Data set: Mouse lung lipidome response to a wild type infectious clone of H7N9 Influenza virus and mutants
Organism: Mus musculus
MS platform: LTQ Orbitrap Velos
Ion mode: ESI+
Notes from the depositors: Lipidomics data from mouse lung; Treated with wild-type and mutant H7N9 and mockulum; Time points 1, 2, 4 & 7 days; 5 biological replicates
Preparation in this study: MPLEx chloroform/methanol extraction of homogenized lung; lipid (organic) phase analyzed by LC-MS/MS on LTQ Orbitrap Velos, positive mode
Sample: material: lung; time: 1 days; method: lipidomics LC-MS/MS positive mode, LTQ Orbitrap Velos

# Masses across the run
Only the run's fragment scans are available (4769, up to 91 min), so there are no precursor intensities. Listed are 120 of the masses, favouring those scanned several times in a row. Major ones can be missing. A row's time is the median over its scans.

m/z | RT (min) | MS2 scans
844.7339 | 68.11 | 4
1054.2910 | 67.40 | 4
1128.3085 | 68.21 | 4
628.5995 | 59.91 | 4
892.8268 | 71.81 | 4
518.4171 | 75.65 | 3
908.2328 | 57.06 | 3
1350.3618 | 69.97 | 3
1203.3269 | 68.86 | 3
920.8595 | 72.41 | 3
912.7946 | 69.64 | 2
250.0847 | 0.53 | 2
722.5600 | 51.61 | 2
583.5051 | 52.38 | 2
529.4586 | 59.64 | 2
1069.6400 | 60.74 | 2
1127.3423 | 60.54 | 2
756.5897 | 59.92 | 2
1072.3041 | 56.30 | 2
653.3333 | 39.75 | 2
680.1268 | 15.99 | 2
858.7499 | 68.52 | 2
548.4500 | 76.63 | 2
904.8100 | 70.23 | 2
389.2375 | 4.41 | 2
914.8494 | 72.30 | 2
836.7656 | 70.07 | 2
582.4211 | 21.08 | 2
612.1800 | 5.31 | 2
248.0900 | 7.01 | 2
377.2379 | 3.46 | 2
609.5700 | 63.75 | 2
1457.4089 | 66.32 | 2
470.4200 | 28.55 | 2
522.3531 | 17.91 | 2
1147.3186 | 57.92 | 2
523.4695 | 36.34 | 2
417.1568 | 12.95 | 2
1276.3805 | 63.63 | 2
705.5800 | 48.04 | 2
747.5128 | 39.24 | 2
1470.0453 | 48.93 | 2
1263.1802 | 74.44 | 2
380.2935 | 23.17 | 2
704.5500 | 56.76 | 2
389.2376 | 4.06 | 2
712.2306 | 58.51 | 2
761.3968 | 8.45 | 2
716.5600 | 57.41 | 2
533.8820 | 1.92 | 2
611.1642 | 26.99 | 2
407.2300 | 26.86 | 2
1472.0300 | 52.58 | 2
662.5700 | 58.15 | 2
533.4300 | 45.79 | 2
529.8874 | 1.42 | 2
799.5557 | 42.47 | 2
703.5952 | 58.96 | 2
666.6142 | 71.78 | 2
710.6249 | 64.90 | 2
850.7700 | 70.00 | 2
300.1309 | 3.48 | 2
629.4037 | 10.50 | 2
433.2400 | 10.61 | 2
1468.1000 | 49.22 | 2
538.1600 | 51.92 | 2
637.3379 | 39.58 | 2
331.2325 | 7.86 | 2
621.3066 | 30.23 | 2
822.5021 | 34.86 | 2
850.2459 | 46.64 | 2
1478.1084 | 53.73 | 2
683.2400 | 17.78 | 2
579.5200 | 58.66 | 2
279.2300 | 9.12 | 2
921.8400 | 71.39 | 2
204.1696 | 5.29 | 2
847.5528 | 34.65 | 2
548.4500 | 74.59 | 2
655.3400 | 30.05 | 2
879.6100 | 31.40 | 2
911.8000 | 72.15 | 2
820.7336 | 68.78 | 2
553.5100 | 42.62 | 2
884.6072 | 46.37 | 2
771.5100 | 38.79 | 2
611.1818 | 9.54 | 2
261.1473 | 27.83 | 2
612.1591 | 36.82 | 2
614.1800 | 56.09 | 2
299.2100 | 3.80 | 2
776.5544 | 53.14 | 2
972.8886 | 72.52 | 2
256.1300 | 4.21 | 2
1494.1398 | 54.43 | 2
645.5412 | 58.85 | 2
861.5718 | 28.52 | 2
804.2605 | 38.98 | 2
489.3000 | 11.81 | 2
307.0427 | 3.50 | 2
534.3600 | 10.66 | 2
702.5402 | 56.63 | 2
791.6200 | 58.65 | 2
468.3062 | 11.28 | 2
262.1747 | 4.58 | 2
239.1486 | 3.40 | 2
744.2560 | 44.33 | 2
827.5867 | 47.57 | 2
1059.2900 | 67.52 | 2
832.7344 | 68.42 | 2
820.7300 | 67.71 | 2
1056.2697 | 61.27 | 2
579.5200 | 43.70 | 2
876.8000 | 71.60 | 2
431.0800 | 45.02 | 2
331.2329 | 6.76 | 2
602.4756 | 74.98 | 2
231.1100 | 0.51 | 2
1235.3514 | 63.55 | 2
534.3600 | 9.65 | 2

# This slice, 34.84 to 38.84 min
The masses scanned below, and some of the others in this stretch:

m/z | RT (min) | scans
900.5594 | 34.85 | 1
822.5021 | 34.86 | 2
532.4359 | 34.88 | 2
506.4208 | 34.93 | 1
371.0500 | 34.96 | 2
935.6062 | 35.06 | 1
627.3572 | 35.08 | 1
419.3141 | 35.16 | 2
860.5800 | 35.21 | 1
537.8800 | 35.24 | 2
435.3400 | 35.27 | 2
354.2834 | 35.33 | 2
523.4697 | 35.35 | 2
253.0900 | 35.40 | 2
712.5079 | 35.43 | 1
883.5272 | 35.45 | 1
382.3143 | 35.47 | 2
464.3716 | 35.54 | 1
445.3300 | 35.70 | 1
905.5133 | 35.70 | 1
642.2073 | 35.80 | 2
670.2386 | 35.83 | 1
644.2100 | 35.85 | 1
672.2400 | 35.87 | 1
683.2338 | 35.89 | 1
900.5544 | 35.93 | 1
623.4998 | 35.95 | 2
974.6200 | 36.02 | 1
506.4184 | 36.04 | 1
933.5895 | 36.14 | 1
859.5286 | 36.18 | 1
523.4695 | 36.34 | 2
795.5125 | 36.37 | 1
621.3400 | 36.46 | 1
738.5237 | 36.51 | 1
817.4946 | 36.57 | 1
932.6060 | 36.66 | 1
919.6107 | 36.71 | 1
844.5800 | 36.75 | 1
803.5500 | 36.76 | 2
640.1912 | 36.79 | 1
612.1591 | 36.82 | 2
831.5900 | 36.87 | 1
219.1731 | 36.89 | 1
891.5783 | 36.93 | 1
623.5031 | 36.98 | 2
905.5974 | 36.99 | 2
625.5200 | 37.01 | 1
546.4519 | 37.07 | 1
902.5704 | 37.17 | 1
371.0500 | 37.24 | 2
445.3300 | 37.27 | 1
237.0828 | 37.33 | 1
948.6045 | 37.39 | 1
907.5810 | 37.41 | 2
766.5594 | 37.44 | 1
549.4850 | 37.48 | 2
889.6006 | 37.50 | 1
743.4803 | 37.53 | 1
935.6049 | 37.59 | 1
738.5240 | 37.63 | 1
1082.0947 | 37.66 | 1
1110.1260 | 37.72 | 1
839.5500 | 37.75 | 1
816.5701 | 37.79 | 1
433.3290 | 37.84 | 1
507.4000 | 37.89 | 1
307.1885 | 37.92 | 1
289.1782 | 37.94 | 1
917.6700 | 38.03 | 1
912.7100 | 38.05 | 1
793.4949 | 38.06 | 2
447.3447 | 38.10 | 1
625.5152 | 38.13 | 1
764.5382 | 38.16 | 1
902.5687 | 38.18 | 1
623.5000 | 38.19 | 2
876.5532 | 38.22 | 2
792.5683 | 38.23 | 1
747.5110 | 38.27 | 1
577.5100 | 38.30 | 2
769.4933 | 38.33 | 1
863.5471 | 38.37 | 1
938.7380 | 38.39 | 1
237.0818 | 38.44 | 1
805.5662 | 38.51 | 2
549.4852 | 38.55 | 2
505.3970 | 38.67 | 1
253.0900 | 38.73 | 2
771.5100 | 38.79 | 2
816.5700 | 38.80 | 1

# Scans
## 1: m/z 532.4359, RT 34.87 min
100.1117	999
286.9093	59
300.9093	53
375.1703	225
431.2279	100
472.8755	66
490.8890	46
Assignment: Fragments with one fitting formula: 100.1117 C6H14N+. Formula candidates: C30H62NO4S+ 0.11. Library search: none.

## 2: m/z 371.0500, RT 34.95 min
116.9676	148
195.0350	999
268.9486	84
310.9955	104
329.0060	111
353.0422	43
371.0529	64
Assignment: Formula candidates: C15H16FN2O4S2+ 0.36. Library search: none.

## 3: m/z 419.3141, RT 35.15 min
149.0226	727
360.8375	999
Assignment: Likely formula C26H42O4 ([M+H]+, ion C26H43O4+). Much of the strong signal is not assigned to this ion.

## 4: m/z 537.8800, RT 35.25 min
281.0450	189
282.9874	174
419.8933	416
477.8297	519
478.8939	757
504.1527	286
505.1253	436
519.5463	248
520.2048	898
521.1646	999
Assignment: Reads as inorganic or metal-containing ion. A better scan would help confirm this.

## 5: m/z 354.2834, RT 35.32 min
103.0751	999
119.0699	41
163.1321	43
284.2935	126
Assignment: Tentative composition C17H40NO6+.
Fragment ions: 103.0751 = C5H11O2+; 119.0699 = C5H11O3+; 163.1321 = C8H19O3+ (loss of C9H21NO3)
Chance of each structure for C17H36O6 [M+NH4]+: CCCCOCCOCCOCOCCOCCOCCCC (0.50); other (0.50)

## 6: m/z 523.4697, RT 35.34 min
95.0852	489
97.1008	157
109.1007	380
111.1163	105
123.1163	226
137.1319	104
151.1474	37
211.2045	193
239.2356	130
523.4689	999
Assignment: Tentative composition C33H63O4+.
Fragment ions: 95.0852 = C7H11+; 97.1008 = C7H13+; 109.1007 = C8H13+; 111.1163 = C8H15+; 123.1163 = C9H15+; 137.1319 = C10H17+; 151.1474 = C11H19+; 211.2045 = C14H27O+; 239.2356 = C16H31O+; 523.4689 = precursor

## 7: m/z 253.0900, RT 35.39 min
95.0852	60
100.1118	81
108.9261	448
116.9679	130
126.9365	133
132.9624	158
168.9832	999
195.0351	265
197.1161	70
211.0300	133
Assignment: Fragments with one fitting formula: 95.0852 C7H11+. No formula scored well. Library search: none.

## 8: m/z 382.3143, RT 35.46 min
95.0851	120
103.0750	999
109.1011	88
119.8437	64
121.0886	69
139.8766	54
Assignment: Fragments with one fitting formula: 109.1011 C8H13+, 103.0750 C5H11O2+, 95.0851 C7H11+. No formula scored well. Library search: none.

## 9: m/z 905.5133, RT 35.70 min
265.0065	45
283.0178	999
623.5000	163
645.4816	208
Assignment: [M+Na]+ of PI 38:6, C47H79O13P.
Fragment ions: 265.0065 = C6H11NaO8P+; 283.0178 = C6H13NaO9P+

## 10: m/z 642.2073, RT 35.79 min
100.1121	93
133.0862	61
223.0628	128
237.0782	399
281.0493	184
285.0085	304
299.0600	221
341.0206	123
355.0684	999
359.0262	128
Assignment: Fragments with one fitting formula: 133.0862 C6H13O3+, 100.1121 C6H14N+. No formula scored well. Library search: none.

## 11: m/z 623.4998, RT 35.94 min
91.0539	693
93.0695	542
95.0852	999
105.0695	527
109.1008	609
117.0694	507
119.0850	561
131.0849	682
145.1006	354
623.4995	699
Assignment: Likely formula C41H68O5 ([M+H-H2O]+, ion C41H67O4+). Class: Glycerolipids.
Fragment ions: 91.0539 = C7H7+; 93.0695 = C7H9+; 95.0852 = C7H11+; 105.0695 = C8H9+; 109.1008 = C8H13+; 117.0694 = C9H9+; 119.0850 = C9H11+; 131.0849 = C10H11+; 145.1006 = C11H13+; 623.4995 = precursor

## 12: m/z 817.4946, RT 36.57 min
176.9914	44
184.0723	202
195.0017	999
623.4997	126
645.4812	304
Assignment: Tentative composition C44H75NaO10P+.
Fragment ions: 176.9914 = C3H7NaO5P+; 195.0017 = C3H9NaO6P+

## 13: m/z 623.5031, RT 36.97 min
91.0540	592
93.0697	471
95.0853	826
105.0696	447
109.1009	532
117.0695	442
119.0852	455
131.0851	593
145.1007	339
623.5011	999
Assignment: Likely formula C41H68O5 ([M+H-H2O]+, ion C41H67O4+). Class: Glycerolipids.
Fragment ions: 91.0540 = C7H7+; 93.0697 = C7H9+; 95.0853 = C7H11+; 105.0696 = C8H9+; 109.1009 = C8H13+; 117.0695 = C9H9+; 119.0852 = C9H11+; 131.0851 = C10H11+; 145.1007 = C11H13+; 623.5011 = precursor

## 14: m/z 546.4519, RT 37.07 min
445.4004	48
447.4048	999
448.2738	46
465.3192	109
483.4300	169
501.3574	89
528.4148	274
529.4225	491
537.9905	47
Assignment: Tentative composition C34H60NO4+. A better scan would help confirm this.
Fragment ions: 445.4004 = C30H53O2+ (loss of C4H7NO2); 447.4048 = C29H53NO2+•; 528.4148 = C34H56O4+•; 529.4225 = C34H57O4+ (loss of NH3)

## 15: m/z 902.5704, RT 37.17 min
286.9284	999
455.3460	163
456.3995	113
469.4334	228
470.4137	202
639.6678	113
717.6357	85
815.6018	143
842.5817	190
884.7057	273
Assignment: Tentative composition C47H85NO13P+.
Fragment ions: 286.9284 = C4H2NO12P+•; 455.3460 = C23H52O6P+; 717.6357 = C46H85O5+ (loss of CNO8P)

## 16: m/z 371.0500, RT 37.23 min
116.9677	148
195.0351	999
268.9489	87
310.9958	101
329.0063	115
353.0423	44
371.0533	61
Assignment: Formula candidates: C15H16FN2O4S2+ 0.36. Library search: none.

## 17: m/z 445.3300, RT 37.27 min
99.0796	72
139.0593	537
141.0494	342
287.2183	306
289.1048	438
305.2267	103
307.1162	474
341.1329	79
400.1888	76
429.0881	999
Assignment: Reads as siloxane background ion. A better scan would help confirm this.

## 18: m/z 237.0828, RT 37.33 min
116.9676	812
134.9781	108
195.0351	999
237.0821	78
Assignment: Reads as inorganic or metal-containing ion.

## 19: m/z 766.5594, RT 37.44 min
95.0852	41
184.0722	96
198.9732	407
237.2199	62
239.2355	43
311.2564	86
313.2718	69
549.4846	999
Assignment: Tentative composition C40H81NO10P+.
Fragment ions: 95.0852 = C7H11+; 184.0722 = C5H15NO4P+; 237.2199 = C16H29O+; 239.2355 = C16H31O+; 311.2564 = C19H35O3+; 313.2718 = C19H37O3+; 549.4846 = C35H65O4+

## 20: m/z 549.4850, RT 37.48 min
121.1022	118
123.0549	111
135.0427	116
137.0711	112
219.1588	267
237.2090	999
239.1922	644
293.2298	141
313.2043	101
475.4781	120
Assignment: Ion formula C35H65O4+; adduct and structure open. A better scan would help confirm this. Much of the strong signal is not assigned to this ion.

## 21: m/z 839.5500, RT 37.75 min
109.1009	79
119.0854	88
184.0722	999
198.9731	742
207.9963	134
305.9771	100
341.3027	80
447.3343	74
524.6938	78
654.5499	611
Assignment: Fragments with one fitting formula: 119.0854 C9H11+, 109.1009 C8H13+. No formula scored well. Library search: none.

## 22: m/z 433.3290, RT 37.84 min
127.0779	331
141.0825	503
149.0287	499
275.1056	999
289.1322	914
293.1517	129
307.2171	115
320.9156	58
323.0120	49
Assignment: Tentative composition C27H45O4+. This ion alone may not settle the call. Much of the strong signal is not assigned to this ion.

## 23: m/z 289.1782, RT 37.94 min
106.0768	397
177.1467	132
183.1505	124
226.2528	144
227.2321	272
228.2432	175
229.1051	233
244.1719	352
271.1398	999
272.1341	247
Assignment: Tentative composition C18H25O3+. Much of the strong signal is not assigned to this ion.

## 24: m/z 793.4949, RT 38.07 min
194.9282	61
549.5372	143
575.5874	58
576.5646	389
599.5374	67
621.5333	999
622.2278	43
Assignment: Ion formula C42H75NaO10P+; adduct and structure open. A better scan would help confirm this.

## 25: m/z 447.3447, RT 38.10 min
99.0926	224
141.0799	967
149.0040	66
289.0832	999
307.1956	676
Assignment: Tentative composition C28H47O4+. Much of the strong signal is not assigned to this ion.

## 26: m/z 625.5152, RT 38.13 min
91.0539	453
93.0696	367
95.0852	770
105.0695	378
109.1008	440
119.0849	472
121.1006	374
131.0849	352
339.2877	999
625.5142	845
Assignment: Likely formula C41H70O5 ([M+H-H2O]+, ion C41H69O4+).
Fragment ions: 91.0539 = C7H7+; 93.0696 = C7H9+; 95.0852 = C7H11+; 105.0695 = C8H9+; 109.1008 = C8H13+; 119.0849 = C9H11+; 121.1006 = C9H13+; 131.0849 = C10H11+; 339.2877 = C21H39O3+; 625.5142 = precursor

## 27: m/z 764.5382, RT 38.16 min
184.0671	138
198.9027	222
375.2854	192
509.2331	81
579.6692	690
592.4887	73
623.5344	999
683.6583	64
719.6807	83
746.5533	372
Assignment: Tentative composition C40H79NO10P+. Much of the strong signal is not assigned to this ion.

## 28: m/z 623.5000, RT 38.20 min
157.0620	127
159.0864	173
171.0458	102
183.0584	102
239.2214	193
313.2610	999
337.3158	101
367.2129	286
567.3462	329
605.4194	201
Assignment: Ion formula C41H67O4+; adduct and structure open. A better scan would help confirm this. Much of the strong signal is not assigned to this ion.

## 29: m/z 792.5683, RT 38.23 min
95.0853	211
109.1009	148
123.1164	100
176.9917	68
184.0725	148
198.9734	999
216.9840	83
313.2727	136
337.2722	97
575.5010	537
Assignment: Tentative composition C42H83NO10P+.
Fragment ions: 95.0853 = C7H11+; 109.1009 = C8H13+; 123.1164 = C9H15+; 184.0725 = C5H15NO4P+; 313.2727 = C19H37O3+; 337.2722 = C21H37O3+; 575.5010 = C37H67O4+

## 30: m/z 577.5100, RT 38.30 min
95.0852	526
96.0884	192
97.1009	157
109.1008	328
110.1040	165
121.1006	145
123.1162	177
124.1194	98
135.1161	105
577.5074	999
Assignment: Fragments with one fitting formula: 135.1161 C10H15+, 123.1162 C9H15+, 121.1006 C9H13+, 109.1008 C8H13+, 97.1009 C7H13+, 95.0852 C7H11+. No formula scored well. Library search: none.

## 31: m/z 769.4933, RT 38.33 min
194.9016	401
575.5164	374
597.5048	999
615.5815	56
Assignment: Likely formula C40H75O10P ([M+Na]+, ion C40H75NaO10P+). A better scan would help confirm this.

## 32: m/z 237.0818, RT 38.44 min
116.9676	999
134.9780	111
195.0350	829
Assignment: Reads as inorganic or metal-containing ion.

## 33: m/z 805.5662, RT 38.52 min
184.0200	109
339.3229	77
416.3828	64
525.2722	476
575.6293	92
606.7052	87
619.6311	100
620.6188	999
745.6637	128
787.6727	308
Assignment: A weak lead: PS 36:2, C42H78NO10P, [M+NH4]+.

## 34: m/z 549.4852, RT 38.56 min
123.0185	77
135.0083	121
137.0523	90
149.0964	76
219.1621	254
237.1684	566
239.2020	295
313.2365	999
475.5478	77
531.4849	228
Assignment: Ion formula C35H65O4+; adduct and structure open. A better scan would help confirm this.

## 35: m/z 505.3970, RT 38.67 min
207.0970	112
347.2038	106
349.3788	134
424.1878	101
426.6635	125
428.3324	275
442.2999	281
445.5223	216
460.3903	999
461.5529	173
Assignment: Tentative composition C30H53N2O4+. This ion alone may not settle the call.

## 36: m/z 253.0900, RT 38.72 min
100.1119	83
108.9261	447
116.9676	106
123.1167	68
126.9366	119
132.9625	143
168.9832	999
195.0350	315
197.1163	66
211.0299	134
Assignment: Fragments with one fitting formula: 123.1167 C9H15+. No formula scored well. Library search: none.

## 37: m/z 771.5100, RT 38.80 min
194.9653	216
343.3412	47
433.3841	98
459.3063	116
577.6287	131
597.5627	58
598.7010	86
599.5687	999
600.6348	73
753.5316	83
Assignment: Tentative composition C42H76O10P+.
Fragment ions: 459.3063 = C21H48O8P+

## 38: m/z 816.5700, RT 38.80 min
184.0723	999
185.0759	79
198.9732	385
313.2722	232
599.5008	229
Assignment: Tentative composition C44H83NO10P+. This spectrum alone may not be enough to confirm it.
Fragment ions: 184.0723 = C5H15NO4P+; 313.2722 = C19H37O3+; 599.5008 = C39H67O4+

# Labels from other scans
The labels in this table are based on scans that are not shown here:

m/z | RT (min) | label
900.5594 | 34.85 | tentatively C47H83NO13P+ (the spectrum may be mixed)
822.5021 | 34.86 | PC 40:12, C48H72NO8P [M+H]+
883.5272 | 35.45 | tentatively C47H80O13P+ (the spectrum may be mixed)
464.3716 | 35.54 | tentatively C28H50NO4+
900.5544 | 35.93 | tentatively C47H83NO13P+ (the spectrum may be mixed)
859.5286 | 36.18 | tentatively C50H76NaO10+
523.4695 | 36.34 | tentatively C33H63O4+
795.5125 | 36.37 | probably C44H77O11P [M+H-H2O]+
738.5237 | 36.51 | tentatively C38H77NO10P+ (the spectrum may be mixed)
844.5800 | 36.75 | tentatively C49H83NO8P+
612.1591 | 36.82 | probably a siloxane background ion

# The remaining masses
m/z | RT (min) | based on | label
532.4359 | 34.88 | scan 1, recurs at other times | unlabelled (perhaps background, or a peak's tail)
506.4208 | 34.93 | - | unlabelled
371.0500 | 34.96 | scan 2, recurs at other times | unlabelled (perhaps background, or a peak's tail)
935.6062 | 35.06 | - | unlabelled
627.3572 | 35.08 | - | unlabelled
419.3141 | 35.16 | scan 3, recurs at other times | probably C26H42O4 [M+H]+ (the spectrum may be mixed) (perhaps background, or a peak's tail)
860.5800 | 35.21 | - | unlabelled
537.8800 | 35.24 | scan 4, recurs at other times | probably an inorganic or metal-containing ion (perhaps background, or a peak's tail)
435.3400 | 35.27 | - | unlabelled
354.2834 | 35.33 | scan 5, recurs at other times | tentatively C17H40NO6+ (perhaps background, or a peak's tail)
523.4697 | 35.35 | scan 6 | tentatively C33H63O4+
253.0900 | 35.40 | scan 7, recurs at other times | unlabelled (perhaps background, or a peak's tail)
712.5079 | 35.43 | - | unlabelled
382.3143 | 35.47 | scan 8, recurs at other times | unlabelled (perhaps background, or a peak's tail)
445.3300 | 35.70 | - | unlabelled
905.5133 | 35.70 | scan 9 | PI 38:6, C47H79O13P [M+Na]+
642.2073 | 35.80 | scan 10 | unlabelled
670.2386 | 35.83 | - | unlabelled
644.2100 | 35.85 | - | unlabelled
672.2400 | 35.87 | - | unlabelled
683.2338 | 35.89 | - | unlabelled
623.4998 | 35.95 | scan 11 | probably C41H68O5 [M+H-H2O]+
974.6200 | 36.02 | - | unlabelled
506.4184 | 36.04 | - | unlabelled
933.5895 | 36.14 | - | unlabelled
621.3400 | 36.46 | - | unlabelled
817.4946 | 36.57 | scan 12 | tentatively C44H75NaO10P+
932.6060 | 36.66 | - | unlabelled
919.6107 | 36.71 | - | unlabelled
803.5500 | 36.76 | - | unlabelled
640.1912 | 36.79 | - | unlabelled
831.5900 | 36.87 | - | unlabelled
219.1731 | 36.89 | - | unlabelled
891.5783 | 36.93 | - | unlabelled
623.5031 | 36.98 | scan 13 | probably C41H68O5 [M+H-H2O]+
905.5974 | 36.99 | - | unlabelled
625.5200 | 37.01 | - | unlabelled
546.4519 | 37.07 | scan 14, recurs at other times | tentatively C34H60NO4+ (perhaps background, or a peak's tail)
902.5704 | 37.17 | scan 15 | tentatively C47H85NO13P+
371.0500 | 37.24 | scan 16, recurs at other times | unlabelled (perhaps background, or a peak's tail)
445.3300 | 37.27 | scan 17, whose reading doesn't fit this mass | unlabelled
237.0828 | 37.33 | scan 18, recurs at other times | probably an inorganic or metal-containing ion (perhaps background, or a peak's tail)
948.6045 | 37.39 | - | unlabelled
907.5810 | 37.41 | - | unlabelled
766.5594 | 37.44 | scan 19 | tentatively C40H81NO10P+
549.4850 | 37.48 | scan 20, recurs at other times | probably C35H65O4+ (the spectrum may be mixed) (perhaps background, or a peak's tail)
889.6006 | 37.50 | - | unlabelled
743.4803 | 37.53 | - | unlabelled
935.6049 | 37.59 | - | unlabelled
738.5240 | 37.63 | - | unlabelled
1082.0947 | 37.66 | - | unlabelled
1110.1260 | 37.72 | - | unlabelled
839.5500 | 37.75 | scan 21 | unlabelled
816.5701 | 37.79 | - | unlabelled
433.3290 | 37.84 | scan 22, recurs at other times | tentatively C27H45O4+ (the spectrum may be mixed) (perhaps background, or a peak's tail)
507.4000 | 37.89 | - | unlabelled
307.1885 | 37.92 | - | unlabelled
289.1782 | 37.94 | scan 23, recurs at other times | tentatively C18H25O3+ (the spectrum may be mixed) (perhaps background, or a peak's tail)
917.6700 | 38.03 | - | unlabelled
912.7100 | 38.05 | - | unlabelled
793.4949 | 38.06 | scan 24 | probably C42H75NaO10P+
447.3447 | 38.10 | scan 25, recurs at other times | tentatively C28H47O4+ (the spectrum may be mixed) (perhaps background, or a peak's tail)
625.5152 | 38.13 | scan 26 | probably C41H70O5 [M+H-H2O]+
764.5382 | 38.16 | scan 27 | tentatively C40H79NO10P+ (the spectrum may be mixed)
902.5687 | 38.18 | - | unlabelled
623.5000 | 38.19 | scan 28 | probably C41H67O4+ (the spectrum may be mixed)
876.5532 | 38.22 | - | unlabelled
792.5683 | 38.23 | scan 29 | tentatively C42H83NO10P+
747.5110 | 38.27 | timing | probably [M+H]+ of the molecule that gives 769.4933 (C40H75O10P)
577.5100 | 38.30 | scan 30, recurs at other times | unlabelled (perhaps background, or a peak's tail)
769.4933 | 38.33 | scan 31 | probably C40H75O10P [M+Na]+
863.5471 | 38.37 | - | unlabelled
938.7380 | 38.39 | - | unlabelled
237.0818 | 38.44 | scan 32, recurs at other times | probably an inorganic or metal-containing ion (perhaps background, or a peak's tail)
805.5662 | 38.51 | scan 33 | tentatively PS 36:2, C42H78NO10P [M+NH4]+
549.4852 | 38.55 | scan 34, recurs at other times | probably C35H65O4+ (perhaps background, or a peak's tail)
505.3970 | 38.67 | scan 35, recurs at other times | tentatively C30H53N2O4+ (perhaps background, or a peak's tail)
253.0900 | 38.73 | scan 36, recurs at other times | unlabelled (perhaps background, or a peak's tail)
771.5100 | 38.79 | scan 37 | tentatively C42H76O10P+
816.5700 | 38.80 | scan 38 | tentatively C44H83NO10P+

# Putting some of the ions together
- At 38.33 min, 2 masses probably come from one molecule, C40H75O10P: 769.4933 [M+Na]+ and 747.5110 [M+H]+.